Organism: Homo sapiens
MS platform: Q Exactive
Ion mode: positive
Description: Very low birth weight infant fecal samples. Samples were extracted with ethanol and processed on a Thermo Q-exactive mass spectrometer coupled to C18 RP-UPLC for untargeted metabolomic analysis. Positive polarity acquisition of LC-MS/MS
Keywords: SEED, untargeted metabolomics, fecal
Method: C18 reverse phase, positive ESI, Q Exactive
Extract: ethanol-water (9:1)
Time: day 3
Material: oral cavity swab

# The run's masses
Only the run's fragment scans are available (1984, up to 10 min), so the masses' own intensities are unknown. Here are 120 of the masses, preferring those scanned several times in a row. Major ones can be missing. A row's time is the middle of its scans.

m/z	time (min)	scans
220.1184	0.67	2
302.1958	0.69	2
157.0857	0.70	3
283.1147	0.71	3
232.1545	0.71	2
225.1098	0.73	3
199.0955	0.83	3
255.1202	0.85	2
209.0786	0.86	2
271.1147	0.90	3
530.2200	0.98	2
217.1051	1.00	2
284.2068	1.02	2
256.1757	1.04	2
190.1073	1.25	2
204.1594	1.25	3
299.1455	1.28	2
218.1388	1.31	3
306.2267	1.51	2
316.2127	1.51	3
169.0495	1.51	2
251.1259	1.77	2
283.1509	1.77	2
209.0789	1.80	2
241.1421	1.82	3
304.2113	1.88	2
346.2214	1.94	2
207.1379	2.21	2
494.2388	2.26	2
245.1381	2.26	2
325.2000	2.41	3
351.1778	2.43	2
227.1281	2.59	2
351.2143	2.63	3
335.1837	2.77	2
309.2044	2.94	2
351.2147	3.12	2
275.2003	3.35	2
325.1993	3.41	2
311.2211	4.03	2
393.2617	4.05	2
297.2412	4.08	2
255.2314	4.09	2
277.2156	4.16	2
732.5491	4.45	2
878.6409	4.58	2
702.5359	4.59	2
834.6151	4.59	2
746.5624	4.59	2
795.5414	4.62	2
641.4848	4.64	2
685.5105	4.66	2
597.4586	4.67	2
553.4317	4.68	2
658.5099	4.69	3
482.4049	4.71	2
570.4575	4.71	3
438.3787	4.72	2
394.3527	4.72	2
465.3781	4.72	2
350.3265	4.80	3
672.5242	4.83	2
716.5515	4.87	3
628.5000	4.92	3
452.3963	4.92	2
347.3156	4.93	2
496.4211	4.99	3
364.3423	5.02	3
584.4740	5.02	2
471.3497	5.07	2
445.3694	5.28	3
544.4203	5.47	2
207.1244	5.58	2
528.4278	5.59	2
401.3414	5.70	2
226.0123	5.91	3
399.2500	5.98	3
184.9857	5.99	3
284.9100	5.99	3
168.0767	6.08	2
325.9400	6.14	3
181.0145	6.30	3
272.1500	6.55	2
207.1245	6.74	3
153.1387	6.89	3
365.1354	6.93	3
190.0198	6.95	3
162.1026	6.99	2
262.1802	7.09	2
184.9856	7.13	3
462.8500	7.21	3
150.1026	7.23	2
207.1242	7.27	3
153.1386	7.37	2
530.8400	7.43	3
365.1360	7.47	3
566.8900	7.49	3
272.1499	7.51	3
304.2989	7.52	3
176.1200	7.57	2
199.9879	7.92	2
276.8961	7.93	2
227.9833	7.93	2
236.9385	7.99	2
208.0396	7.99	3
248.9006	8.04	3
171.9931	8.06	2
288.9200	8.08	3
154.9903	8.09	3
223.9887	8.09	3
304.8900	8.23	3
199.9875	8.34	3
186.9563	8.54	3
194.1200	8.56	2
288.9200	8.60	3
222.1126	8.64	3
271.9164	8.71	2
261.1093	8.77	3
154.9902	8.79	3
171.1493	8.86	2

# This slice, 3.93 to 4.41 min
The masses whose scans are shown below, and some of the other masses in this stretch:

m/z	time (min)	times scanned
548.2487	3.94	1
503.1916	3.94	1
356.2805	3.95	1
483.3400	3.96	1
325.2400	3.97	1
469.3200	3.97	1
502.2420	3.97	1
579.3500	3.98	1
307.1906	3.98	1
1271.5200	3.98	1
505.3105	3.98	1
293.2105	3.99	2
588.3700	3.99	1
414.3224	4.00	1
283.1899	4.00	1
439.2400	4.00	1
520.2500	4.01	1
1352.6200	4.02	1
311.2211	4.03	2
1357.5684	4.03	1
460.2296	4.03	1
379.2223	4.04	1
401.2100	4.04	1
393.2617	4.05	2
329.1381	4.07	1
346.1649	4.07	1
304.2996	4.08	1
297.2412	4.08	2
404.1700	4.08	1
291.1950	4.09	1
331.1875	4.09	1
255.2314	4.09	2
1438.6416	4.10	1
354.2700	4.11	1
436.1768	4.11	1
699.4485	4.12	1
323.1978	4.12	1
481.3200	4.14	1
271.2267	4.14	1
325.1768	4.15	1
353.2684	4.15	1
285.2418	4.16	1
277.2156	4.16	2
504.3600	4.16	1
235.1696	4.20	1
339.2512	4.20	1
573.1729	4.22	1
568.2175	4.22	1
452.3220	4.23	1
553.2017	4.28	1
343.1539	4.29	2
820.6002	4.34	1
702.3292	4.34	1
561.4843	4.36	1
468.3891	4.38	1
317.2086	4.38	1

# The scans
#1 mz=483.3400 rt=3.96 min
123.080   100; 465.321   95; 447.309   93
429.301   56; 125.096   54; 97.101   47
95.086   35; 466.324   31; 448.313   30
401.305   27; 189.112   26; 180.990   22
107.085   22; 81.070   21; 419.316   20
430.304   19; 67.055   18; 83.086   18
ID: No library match. No confident formula. By mass alone: 107.085 C8H11+, 97.101 C7H13+, 95.086 C7H11+, 83.086 C6H11+, 81.070 C6H9+, 67.055 C5H7+.

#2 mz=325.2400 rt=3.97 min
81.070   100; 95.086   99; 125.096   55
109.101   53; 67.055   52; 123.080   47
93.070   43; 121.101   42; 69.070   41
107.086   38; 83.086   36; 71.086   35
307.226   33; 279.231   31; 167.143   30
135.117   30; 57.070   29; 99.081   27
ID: Ion formula probably C19H33O4+. Confidence 0.72.
Annotated peaks: m/z 307.226 C19H31O3+ loss of H2O; m/z 279.231 C18H31O2+ loss of CH2O2; m/z 167.143 C11H19O+; m/z 135.117 C10H15+; m/z 125.096 C8H13O+; m/z 123.080 C8H11O+; m/z 121.101 C9H13+; m/z 109.101 C8H13+; m/z 107.086 C8H11+; m/z 99.081 C6H11O+; m/z 95.086 C7H11+; m/z 93.070 C7H9+; m/z 83.086 C6H11+; m/z 81.070 C6H9+; m/z 71.086 C5H11+; m/z 69.070 C5H9+; m/z 67.055 C5H7+; m/z 57.070 C4H9+

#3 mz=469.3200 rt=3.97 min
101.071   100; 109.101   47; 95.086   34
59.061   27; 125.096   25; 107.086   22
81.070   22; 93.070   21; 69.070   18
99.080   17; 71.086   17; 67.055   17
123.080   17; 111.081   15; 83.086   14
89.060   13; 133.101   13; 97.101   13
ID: Ion formula probably C23H49O7S+. A better scan would help confirm this. Confidence 0.66.
Chance of each structure for C23H48O7S [M+H]+: OCCOCCOCCOCCOCCOCCOCCCCCCCCCCCS, p=30%; CCCCCCCCCCC(S)OCCOCCOCCOCCOCCOCCO, p=3%; not listed, p=67%
Annotated peaks: m/z 133.101 C10H13+; m/z 125.096 C8H13O+; m/z 123.080 C8H11O+; m/z 111.081 C7H11O+; m/z 109.101 C8H13+; m/z 107.086 C8H11+; m/z 99.080 C6H11O+; m/z 97.101 C7H13+; m/z 95.086 C7H11+; m/z 93.070 C7H9+; m/z 89.060 C4H9O2+; m/z 83.086 C6H11+; m/z 81.070 C6H9+; m/z 71.086 C5H11+; m/z 69.070 C5H9+; m/z 67.055 C5H7+

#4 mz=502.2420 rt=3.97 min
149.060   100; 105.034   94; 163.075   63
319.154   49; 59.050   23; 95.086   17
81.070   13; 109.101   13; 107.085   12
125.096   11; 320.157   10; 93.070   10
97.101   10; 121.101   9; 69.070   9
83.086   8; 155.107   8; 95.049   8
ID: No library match. Tentative formulas, best first: C27H36NO8+ 0.17. By mass alone: 121.101 C9H13+, 109.101 C8H13+, 107.085 C8H11+, 97.101 C7H13+, 95.086 C7H11+, 93.070 C7H9+, 83.086 C6H11+, 81.070 C6H9+, 69.070 C5H9+, 59.050 C3H7O+.

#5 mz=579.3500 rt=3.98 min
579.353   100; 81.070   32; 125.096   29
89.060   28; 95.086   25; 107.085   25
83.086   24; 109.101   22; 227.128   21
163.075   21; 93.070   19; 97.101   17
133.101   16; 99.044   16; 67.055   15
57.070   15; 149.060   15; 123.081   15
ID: Ion formula probably C30H52NaO9+. This ion alone may not settle the call. Confidence 0.78.
Annotated peaks: m/z 579.353 C30H52NaO9+ (precursor); m/z 227.128 C12H19O4+; m/z 163.075 C10H11O2+; m/z 149.060 C9H9O2+; m/z 133.101 C10H13+; m/z 125.096 C8H13O+; m/z 123.081 C8H11O+; m/z 109.101 C8H13+; m/z 107.085 C8H11+; m/z 99.044 C5H7O2+; m/z 97.101 C7H13+; m/z 95.086 C7H11+; m/z 93.070 C7H9+; m/z 89.060 C4H9O2+; m/z 83.086 C6H11+; m/z 81.070 C6H9+; m/z 67.055 C5H7+; m/z 57.070 C4H9+

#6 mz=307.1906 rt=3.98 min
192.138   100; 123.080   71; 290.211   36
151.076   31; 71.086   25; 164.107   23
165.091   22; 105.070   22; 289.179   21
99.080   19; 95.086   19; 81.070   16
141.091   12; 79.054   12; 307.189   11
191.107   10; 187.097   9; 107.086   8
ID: Composition C18H27O4+; not identified further. A better scan would help confirm this. Confidence 0.97.
Annotated peaks: m/z 307.189 C18H27O4+ (precursor); m/z 289.179 C18H25O3+ loss of H2O; m/z 191.107 C12H15O2+; m/z 187.097 C9H15O4+; m/z 165.091 C10H13O2+; m/z 151.076 C9H11O2+; m/z 141.091 C8H13O2+; m/z 123.080 C8H11O+; m/z 107.086 C8H11+; m/z 105.070 C8H9+; m/z 99.080 C6H11O+; m/z 95.086 C7H11+; m/z 81.070 C6H9+; m/z 79.054 C6H7+; m/z 71.086 C5H11+

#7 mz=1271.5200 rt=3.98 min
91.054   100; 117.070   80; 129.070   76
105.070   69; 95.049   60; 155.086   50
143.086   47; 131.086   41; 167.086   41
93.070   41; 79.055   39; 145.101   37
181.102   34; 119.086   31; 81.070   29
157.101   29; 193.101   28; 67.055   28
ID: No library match. No confident formula. By mass alone: 157.101 C12H13+, 155.086 C12H11+, 145.101 C11H13+, 143.086 C11H11+, 131.086 C10H11+, 129.070 C10H9+, 119.086 C9H11+, 117.070 C9H9+, 105.070 C8H9+, 93.070 C7H9+, 91.054 C7H7+, 81.070 C6H9+, 79.055 C6H7+, 67.055 C5H7+.

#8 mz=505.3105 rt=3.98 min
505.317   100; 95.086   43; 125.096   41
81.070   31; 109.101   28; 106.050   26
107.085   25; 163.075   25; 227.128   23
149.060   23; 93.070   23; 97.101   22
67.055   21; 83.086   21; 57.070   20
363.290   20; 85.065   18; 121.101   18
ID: Ion formula probably C24H50KO8+. This ion alone may not settle the call. Confidence 0.67.
Annotated peaks: m/z 505.317 C24H50KO8+ (precursor); m/z 363.290 C23H39O3+; m/z 227.128 C12H19O4+; m/z 163.075 C10H11O2+; m/z 149.060 C9H9O2+; m/z 125.096 C8H13O+; m/z 121.101 C9H13+; m/z 109.101 C8H13+; m/z 107.085 C8H11+; m/z 97.101 C7H13+; m/z 95.086 C7H11+; m/z 93.070 C7H9+; m/z 85.065 C5H9O+; m/z 83.086 C6H11+; m/z 81.070 C6H9+; m/z 67.055 C5H7+; m/z 57.070 C4H9+

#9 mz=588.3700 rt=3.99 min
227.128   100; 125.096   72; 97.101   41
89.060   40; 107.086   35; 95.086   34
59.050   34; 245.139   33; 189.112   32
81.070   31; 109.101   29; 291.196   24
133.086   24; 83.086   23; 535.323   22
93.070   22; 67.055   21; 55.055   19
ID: Ion C30H54NO10+, likely [M+NH4]+ of C30H50O10; structure open. Confidence 0.85.
Annotated peaks: m/z 535.323 C30H47O8+ loss of 2 H2O + NH3; m/z 291.196 C18H27O3+; m/z 245.139 C12H21O5+; m/z 227.128 C12H19O4+; m/z 189.112 C9H17O4+; m/z 133.086 C6H13O3+; m/z 125.096 C8H13O+; m/z 109.101 C8H13+; m/z 107.086 C8H11+; m/z 97.101 C7H13+; m/z 95.086 C7H11+; m/z 93.070 C7H9+; m/z 89.060 C4H9O2+; m/z 83.086 C6H11+; m/z 81.070 C6H9+; m/z 67.055 C5H7+; m/z 59.050 C3H7O+; m/z 55.055 C4H7+

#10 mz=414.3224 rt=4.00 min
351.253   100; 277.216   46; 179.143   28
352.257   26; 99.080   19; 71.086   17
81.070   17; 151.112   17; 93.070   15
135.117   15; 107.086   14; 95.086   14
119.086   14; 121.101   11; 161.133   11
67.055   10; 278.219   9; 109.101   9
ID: Ion C23H44NO5+, likely [M+NH4]+ of C23H40O5; structure open. A better scan would help confirm this. Confidence 0.79.
Annotated peaks: m/z 351.253 C21H35O4+; m/z 179.143 C12H19O+; m/z 161.133 C12H17+; m/z 151.112 C10H15O+; m/z 135.117 C10H15+; m/z 121.101 C9H13+; m/z 119.086 C9H11+; m/z 109.101 C8H13+; m/z 107.086 C8H11+; m/z 99.080 C6H11O+; m/z 95.086 C7H11+; m/z 93.070 C7H9+; m/z 81.070 C6H9+; m/z 71.086 C5H11+; m/z 67.055 C5H7+

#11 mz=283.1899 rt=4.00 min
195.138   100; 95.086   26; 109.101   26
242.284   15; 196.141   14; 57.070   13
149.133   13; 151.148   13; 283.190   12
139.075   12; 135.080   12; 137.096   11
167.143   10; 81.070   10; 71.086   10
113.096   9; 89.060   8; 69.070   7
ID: Ion C16H27O4+, likely [M+H]+ of C16H26O4; structure open. Confidence 0.87.
Annotated peaks: m/z 283.190 C16H27O4+ (precursor); m/z 195.138 C12H19O2+ loss of C4H8O2; m/z 167.143 C11H19O+; m/z 151.148 C11H19+; m/z 149.133 C11H17+; m/z 139.075 C8H11O2+; m/z 137.096 C9H13O+; m/z 135.080 C9H11O+; m/z 113.096 C7H13O+; m/z 109.101 C8H13+; m/z 95.086 C7H11+; m/z 81.070 C6H9+; m/z 71.086 C5H11+; m/z 69.070 C5H9+; m/z 57.070 C4H9+

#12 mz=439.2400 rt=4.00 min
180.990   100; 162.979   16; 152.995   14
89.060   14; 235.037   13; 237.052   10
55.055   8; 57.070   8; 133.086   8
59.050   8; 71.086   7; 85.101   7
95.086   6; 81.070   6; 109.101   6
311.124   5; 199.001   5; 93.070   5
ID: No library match. No confident formula. By mass alone: 109.101 C8H13+, 95.086 C7H11+, 89.060 C4H9O2+, 85.101 C6H13+, 81.070 C6H9+, 71.086 C5H11+, 59.050 C3H7O+, 57.070 C4H9+, 55.055 C4H7+.

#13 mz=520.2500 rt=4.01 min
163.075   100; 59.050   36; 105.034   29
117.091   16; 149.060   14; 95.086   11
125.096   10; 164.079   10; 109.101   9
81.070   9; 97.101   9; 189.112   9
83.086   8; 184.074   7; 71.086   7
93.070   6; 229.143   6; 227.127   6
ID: Ion C27H38NO9+, likely [M+NH4]+ of C27H34O9; structure open. A better scan would help confirm this. Confidence 0.78.
Annotated peaks: m/z 229.143 C12H21O4+; m/z 227.127 C12H19O4+; m/z 189.112 C9H17O4+; m/z 163.075 C10H11O2+; m/z 149.060 C9H9O2+; m/z 125.096 C8H13O+; m/z 117.091 C6H13O2+; m/z 109.101 C8H13+; m/z 105.034 C7H5O+; m/z 97.101 C7H13+; m/z 95.086 C7H11+; m/z 93.070 C7H9+; m/z 83.086 C6H11+; m/z 81.070 C6H9+; m/z 71.086 C5H11+; m/z 59.050 C3H7O+

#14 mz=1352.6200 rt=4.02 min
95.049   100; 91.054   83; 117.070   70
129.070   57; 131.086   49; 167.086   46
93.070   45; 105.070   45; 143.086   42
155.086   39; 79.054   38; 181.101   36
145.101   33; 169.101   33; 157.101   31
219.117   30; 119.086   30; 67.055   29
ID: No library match. No confident formula. By mass alone: 169.101 C13H13+, 157.101 C12H13+, 155.086 C12H11+, 145.101 C11H13+, 143.086 C11H11+, 131.086 C10H11+, 129.070 C10H9+, 119.086 C9H11+, 117.070 C9H9+, 105.070 C8H9+, 93.070 C7H9+, 91.054 C7H7+, 79.054 C6H7+, 67.055 C5H7+.

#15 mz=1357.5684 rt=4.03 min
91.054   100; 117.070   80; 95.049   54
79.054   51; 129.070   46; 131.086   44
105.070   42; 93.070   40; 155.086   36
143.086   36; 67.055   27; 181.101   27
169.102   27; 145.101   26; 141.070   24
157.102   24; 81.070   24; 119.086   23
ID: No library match. No confident formula. By mass alone: 169.102 C13H13+, 157.102 C12H13+, 155.086 C12H11+, 145.101 C11H13+, 143.086 C11H11+, 141.070 C11H9+, 131.086 C10H11+, 129.070 C10H9+, 119.086 C9H11+, 117.070 C9H9+, 105.070 C8H9+, 93.070 C7H9+, 91.054 C7H7+, 81.070 C6H9+, 79.054 C6H7+, 67.055 C5H7+.

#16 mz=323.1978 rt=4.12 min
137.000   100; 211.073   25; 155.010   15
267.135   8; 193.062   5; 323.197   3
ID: Composition C17H32KO3+; not identified further. This ion alone may not settle the call. Confidence 0.93.
Annotated peaks: m/z 323.197 C17H32KO3+ (precursor); m/z 267.135 C13H24KO3+ loss of C4H8; m/z 211.073 C9H16KO3+; m/z 193.062 C9H14KO2+; m/z 155.010 C5H8KO3+; m/z 137.000 C5H6KO2+

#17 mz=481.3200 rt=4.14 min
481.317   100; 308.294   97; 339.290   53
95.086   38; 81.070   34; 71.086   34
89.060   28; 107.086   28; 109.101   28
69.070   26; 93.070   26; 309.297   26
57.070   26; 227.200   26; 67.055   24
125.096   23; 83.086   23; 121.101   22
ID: Ion formula probably C27H45O7+. A better scan would help confirm this. Confidence 0.62.
Annotated peaks: m/z 481.317 C27H45O7+ (precursor); m/z 339.290 C21H39O3+; m/z 227.200 C14H27O2+; m/z 125.096 C8H13O+; m/z 121.101 C9H13+; m/z 109.101 C8H13+; m/z 107.086 C8H11+; m/z 95.086 C7H11+; m/z 93.070 C7H9+; m/z 83.086 C6H11+; m/z 81.070 C6H9+; m/z 71.086 C5H11+; m/z 69.070 C5H9+; m/z 67.055 C5H7+; m/z 57.070 C4H9+

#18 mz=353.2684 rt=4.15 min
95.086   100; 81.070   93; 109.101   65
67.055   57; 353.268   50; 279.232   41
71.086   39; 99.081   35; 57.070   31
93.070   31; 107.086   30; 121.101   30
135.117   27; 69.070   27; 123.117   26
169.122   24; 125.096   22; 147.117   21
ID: A weak lead: MG 18:3, C21H36O4, [M+H]+. Confidence 0.55.
Annotated peaks: m/z 353.268 C21H37O4+ (precursor); m/z 279.232 C18H31O2+ loss of C3H6O2; m/z 169.122 C10H17O2+; m/z 147.117 C11H15+; m/z 135.117 C10H15+; m/z 125.096 C8H13O+; m/z 123.117 C9H15+; m/z 121.101 C9H13+; m/z 109.101 C8H13+; m/z 107.086 C8H11+; m/z 99.081 C6H11O+; m/z 95.086 C7H11+; m/z 93.070 C7H9+; m/z 81.070 C6H9+; m/z 71.086 C5H11+; m/z 69.070 C5H9+; m/z 67.055 C5H7+; m/z 57.070 C4H9+

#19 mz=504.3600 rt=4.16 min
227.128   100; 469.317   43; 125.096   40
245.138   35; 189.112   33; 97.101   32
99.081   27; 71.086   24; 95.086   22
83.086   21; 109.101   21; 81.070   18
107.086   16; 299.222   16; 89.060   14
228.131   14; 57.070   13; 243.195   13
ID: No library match. No confident formula. By mass alone: 109.101 C8H13+, 107.086 C8H11+, 97.101 C7H13+, 95.086 C7H11+, 89.060 C4H9O2+, 83.086 C6H11+, 81.070 C6H9+, 71.086 C5H11+, 57.070 C4H9+.

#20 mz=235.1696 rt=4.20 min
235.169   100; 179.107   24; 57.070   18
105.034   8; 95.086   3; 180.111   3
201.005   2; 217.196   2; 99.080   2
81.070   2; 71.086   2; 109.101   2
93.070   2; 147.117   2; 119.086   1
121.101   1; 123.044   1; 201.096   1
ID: [M+H]+ of C15H22O2, probably 3,5-Ditert-butyl-4-hydroxybenzaldehyde, CC(C)(C)c1cc(C=O)cc(C(C)(C)C)c1O. Confidence 0.81.
Chance of each structure for C15H22O2 [M+H]+: 3,5-Ditert-butyl-4-hydroxybenzaldehyde, CC(C)(C)c1cc(C=O)cc(C(C)(C)C)c1O, p=81%; 3,5-Di-tert-butylsalicylaldehyde, CC(C)(C)c1cc(C=O)c(O)c(C(C)(C)C)c1, p=6%; not listed, p=13%
Annotated peaks: m/z 235.169 C15H23O2+ (precursor); m/z 179.107 C11H15O2+ (*c1cc(C=O)cc(C(C)(C)C)c1O); m/z 147.117 C11H15+ loss of C4H8O2; m/z 121.101 C9H13+; m/z 119.086 C9H11+; m/z 109.101 C8H13+; m/z 105.034 C7H5O+ benzoyl; m/z 99.080 C6H11O+; m/z 95.086 C7H11+; m/z 93.070 C7H9+; m/z 81.070 C6H9+; m/z 71.086 C5H11+; m/z 57.070 C4H9+ (*C(C)(C)C)

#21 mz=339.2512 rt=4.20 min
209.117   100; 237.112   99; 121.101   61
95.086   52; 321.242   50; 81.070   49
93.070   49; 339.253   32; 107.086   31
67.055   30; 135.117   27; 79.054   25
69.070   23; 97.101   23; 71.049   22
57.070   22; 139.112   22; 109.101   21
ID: Ion C20H35O4+, likely [M+H]+ of C20H34O4; structure open. Confidence 0.86.
Annotated peaks: m/z 339.253 C20H35O4+ (precursor); m/z 321.242 C20H33O3+ loss of H2O; m/z 209.117 C12H17O3+; m/z 139.112 C9H15O+; m/z 135.117 C10H15+; m/z 121.101 C9H13+; m/z 109.101 C8H13+; m/z 107.086 C8H11+; m/z 97.101 C7H13+; m/z 95.086 C7H11+; m/z 93.070 C7H9+; m/z 81.070 C6H9+; m/z 79.054 C6H7+; m/z 71.049 C4H7O+; m/z 69.070 C5H9+; m/z 67.055 C5H7+; m/z 57.070 C4H9+

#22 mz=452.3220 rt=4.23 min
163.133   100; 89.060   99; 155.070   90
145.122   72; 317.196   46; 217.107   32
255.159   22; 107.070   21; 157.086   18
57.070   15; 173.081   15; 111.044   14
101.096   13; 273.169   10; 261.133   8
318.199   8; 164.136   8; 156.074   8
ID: [M+NH4]+ of C22H42O8, probably Bis[2-(2-butoxyethoxy)ethyl] hexandioate, CCCCOCCOCCOC(=O)CCCCC(=O)OCCOCCOCCCC. Confidence 0.71.
Chance of each structure for C22H42O8 [M+NH4]+: Bis[2-(2-butoxyethoxy)ethyl] hexandioate, CCCCOCCOCCOC(=O)CCCCC(=O)OCCOCCOCCCC, p=71%; bis[2-(2-butoxyethoxy)ethyl] 2-propylpropanedioate, CCCCOCCOCCOC(=O)C(CCC)C(=O)OCCOCCOCCCC, p=3%; not listed, p=26%
Annotated peaks: m/z 217.107 C10H17O5+; m/z 173.081 C8H13O4+; m/z 163.133 C8H19O3+ (*OCCOCCOCCCC); m/z 157.086 C8H13O3+; m/z 155.070 C8H11O3+; m/z 145.122 C8H17O2+ (*CCOCCOCCCC); m/z 111.044 C6H7O2+; m/z 107.070 C4H11O3+; m/z 101.096 C6H13O+ (*CCOCCCC); m/z 89.060 C4H9O2+; m/z 57.070 C4H9+ (*CCCC)

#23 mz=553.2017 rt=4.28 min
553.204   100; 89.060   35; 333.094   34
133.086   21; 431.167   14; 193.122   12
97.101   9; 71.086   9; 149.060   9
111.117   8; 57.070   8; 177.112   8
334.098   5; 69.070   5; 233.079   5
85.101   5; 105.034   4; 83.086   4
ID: Ion formula probably C28H34NaO10+. A better scan would help confirm this. Confidence 0.59.
Annotated peaks: m/z 553.204 C28H34NaO10+ (precursor); m/z 233.079 C11H14NaO4+; m/z 193.122 C12H17O2+; m/z 177.112 C8H17O4+; m/z 149.060 C9H9O2+; m/z 133.086 C6H13O3+; m/z 111.117 C8H15+; m/z 105.034 C7H5O+; m/z 97.101 C7H13+; m/z 89.060 C4H9O2+; m/z 85.101 C6H13+; m/z 83.086 C6H11+; m/z 71.086 C5H11+; m/z 69.070 C5H9+; m/z 57.070 C4H9+

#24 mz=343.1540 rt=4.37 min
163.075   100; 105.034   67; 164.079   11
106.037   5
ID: Tentatively Di(propylene glycol) dibenzoate, CC(COCC(C)OC(=O)c1ccccc1)OC(=O)c1ccccc1 (C20H22O5, [M+H]+). Confidence 0.61. Class: Benzene and substituted derivatives.
Chance of each structure for C20H22O5 [M+H]+: Di(propylene glycol) dibenzoate, CC(COCC(C)OC(=O)c1ccccc1)OC(=O)c1ccccc1, p=61%; 2-(2-benzoyloxypropoxy)propyl benzoate, CC(COC(=O)c1ccccc1)OCC(C)OC(=O)c1ccccc1, p=11%; 3-(3-benzoyloxypropoxy)propyl benzoate, O=C(OCCCOCCCOC(=O)c1ccccc1)c1ccccc1, p=10%; 2-(1-benzoyloxypropan-2-yloxy)propyl benzoate, CC(COC(=O)c1ccccc1)OC(C)COC(=O)c1ccccc1, p=9%; not listed, p=9%
Annotated peaks: m/z 163.075 C10H11O2+; m/z 105.034 C7H5O+

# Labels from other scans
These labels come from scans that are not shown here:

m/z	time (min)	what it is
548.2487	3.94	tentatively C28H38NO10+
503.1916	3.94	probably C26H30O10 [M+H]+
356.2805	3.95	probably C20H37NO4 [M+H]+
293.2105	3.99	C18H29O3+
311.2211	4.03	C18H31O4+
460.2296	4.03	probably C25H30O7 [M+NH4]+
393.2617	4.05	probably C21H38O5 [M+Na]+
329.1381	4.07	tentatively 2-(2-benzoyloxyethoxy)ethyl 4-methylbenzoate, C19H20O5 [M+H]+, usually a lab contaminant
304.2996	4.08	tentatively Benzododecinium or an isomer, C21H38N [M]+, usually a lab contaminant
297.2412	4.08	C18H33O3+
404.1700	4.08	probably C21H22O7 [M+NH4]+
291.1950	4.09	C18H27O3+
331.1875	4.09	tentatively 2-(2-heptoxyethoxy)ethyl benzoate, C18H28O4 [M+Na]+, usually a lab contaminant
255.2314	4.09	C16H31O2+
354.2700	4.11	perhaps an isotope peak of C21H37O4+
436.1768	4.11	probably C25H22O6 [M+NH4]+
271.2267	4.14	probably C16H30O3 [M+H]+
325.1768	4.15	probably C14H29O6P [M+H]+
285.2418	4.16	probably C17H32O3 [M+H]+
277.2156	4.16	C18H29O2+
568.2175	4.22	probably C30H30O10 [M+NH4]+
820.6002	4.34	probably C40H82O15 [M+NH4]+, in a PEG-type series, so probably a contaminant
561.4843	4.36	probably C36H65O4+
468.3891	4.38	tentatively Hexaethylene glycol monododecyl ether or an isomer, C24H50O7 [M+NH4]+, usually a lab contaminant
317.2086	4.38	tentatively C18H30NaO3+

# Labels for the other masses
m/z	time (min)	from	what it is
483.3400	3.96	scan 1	no label
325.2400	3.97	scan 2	tentatively C19H33O4+
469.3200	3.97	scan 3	tentatively C23H49O7S+
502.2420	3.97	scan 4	no label
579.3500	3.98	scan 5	tentatively C30H52NaO9+
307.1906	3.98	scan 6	probably C18H27O4+
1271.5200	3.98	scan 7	no label
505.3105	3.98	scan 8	tentatively C24H50KO8+
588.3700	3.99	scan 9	probably C30H50O10 [M+NH4]+
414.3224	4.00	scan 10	probably C23H40O5 [M+NH4]+
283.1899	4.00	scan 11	probably C16H26O4 [M+H]+
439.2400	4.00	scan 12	no label
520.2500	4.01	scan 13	probably C27H34O9 [M+NH4]+
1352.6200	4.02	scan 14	no label
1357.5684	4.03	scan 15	no label
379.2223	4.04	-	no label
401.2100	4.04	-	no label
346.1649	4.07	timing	probably [M+NH4]+ of the molecule that gives 329.1381 (tentatively 2-(2-benzoyloxyethoxy)ethyl 4-methylbenzoate), usually a lab contaminant
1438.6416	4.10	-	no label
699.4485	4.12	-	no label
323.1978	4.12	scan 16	probably C17H32KO3+
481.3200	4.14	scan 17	tentatively C27H45O7+
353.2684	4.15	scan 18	tentatively MG 18:3, C21H36O4 [M+H]+
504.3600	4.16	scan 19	no label
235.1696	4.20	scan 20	likely 3,5-Ditert-butyl-4-hydroxybenzaldehyde, C15H22O2 [M+H]+, usually a lab contaminant
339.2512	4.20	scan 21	probably C20H34O4 [M+H]+
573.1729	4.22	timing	probably [M+Na]+ of the molecule that gives 568.2175 (C30H30O10)
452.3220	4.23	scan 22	likely Bis[2-(2-butoxyethoxy)ethyl] hexandioate, C22H42O8 [M+NH4]+, usually a lab contaminant
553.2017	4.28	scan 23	tentatively C28H34NaO10+
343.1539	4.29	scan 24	tentatively Di(propylene glycol) dibenzoate, C20H22O5 [M+H]+, usually a lab contaminant
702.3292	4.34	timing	probably [2M+NH4]+ of the molecule that gives 343.1539 (tentatively Di(propylene glycol) dibenzoate), usually a lab contaminant

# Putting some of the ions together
- At 4.07 min, 2 masses probably come from one molecule, tentatively 2-(2-benzoyloxyethoxy)ethyl 4-methylbenzoate (C19H20O5), usually a lab contaminant: 329.1381 [M+H]+ and 346.1649 [M+NH4]+.
- At 4.22 min, 2 masses probably come from one molecule, C30H30O10: 568.2175 [M+NH4]+ and 573.1729 [M+Na]+.
- At 4.29 min, 2 masses probably come from one molecule, tentatively Di(propylene glycol) dibenzoate (C20H22O5), usually a lab contaminant: 343.1539 [M+H]+ and 702.3292 [2M+NH4]+.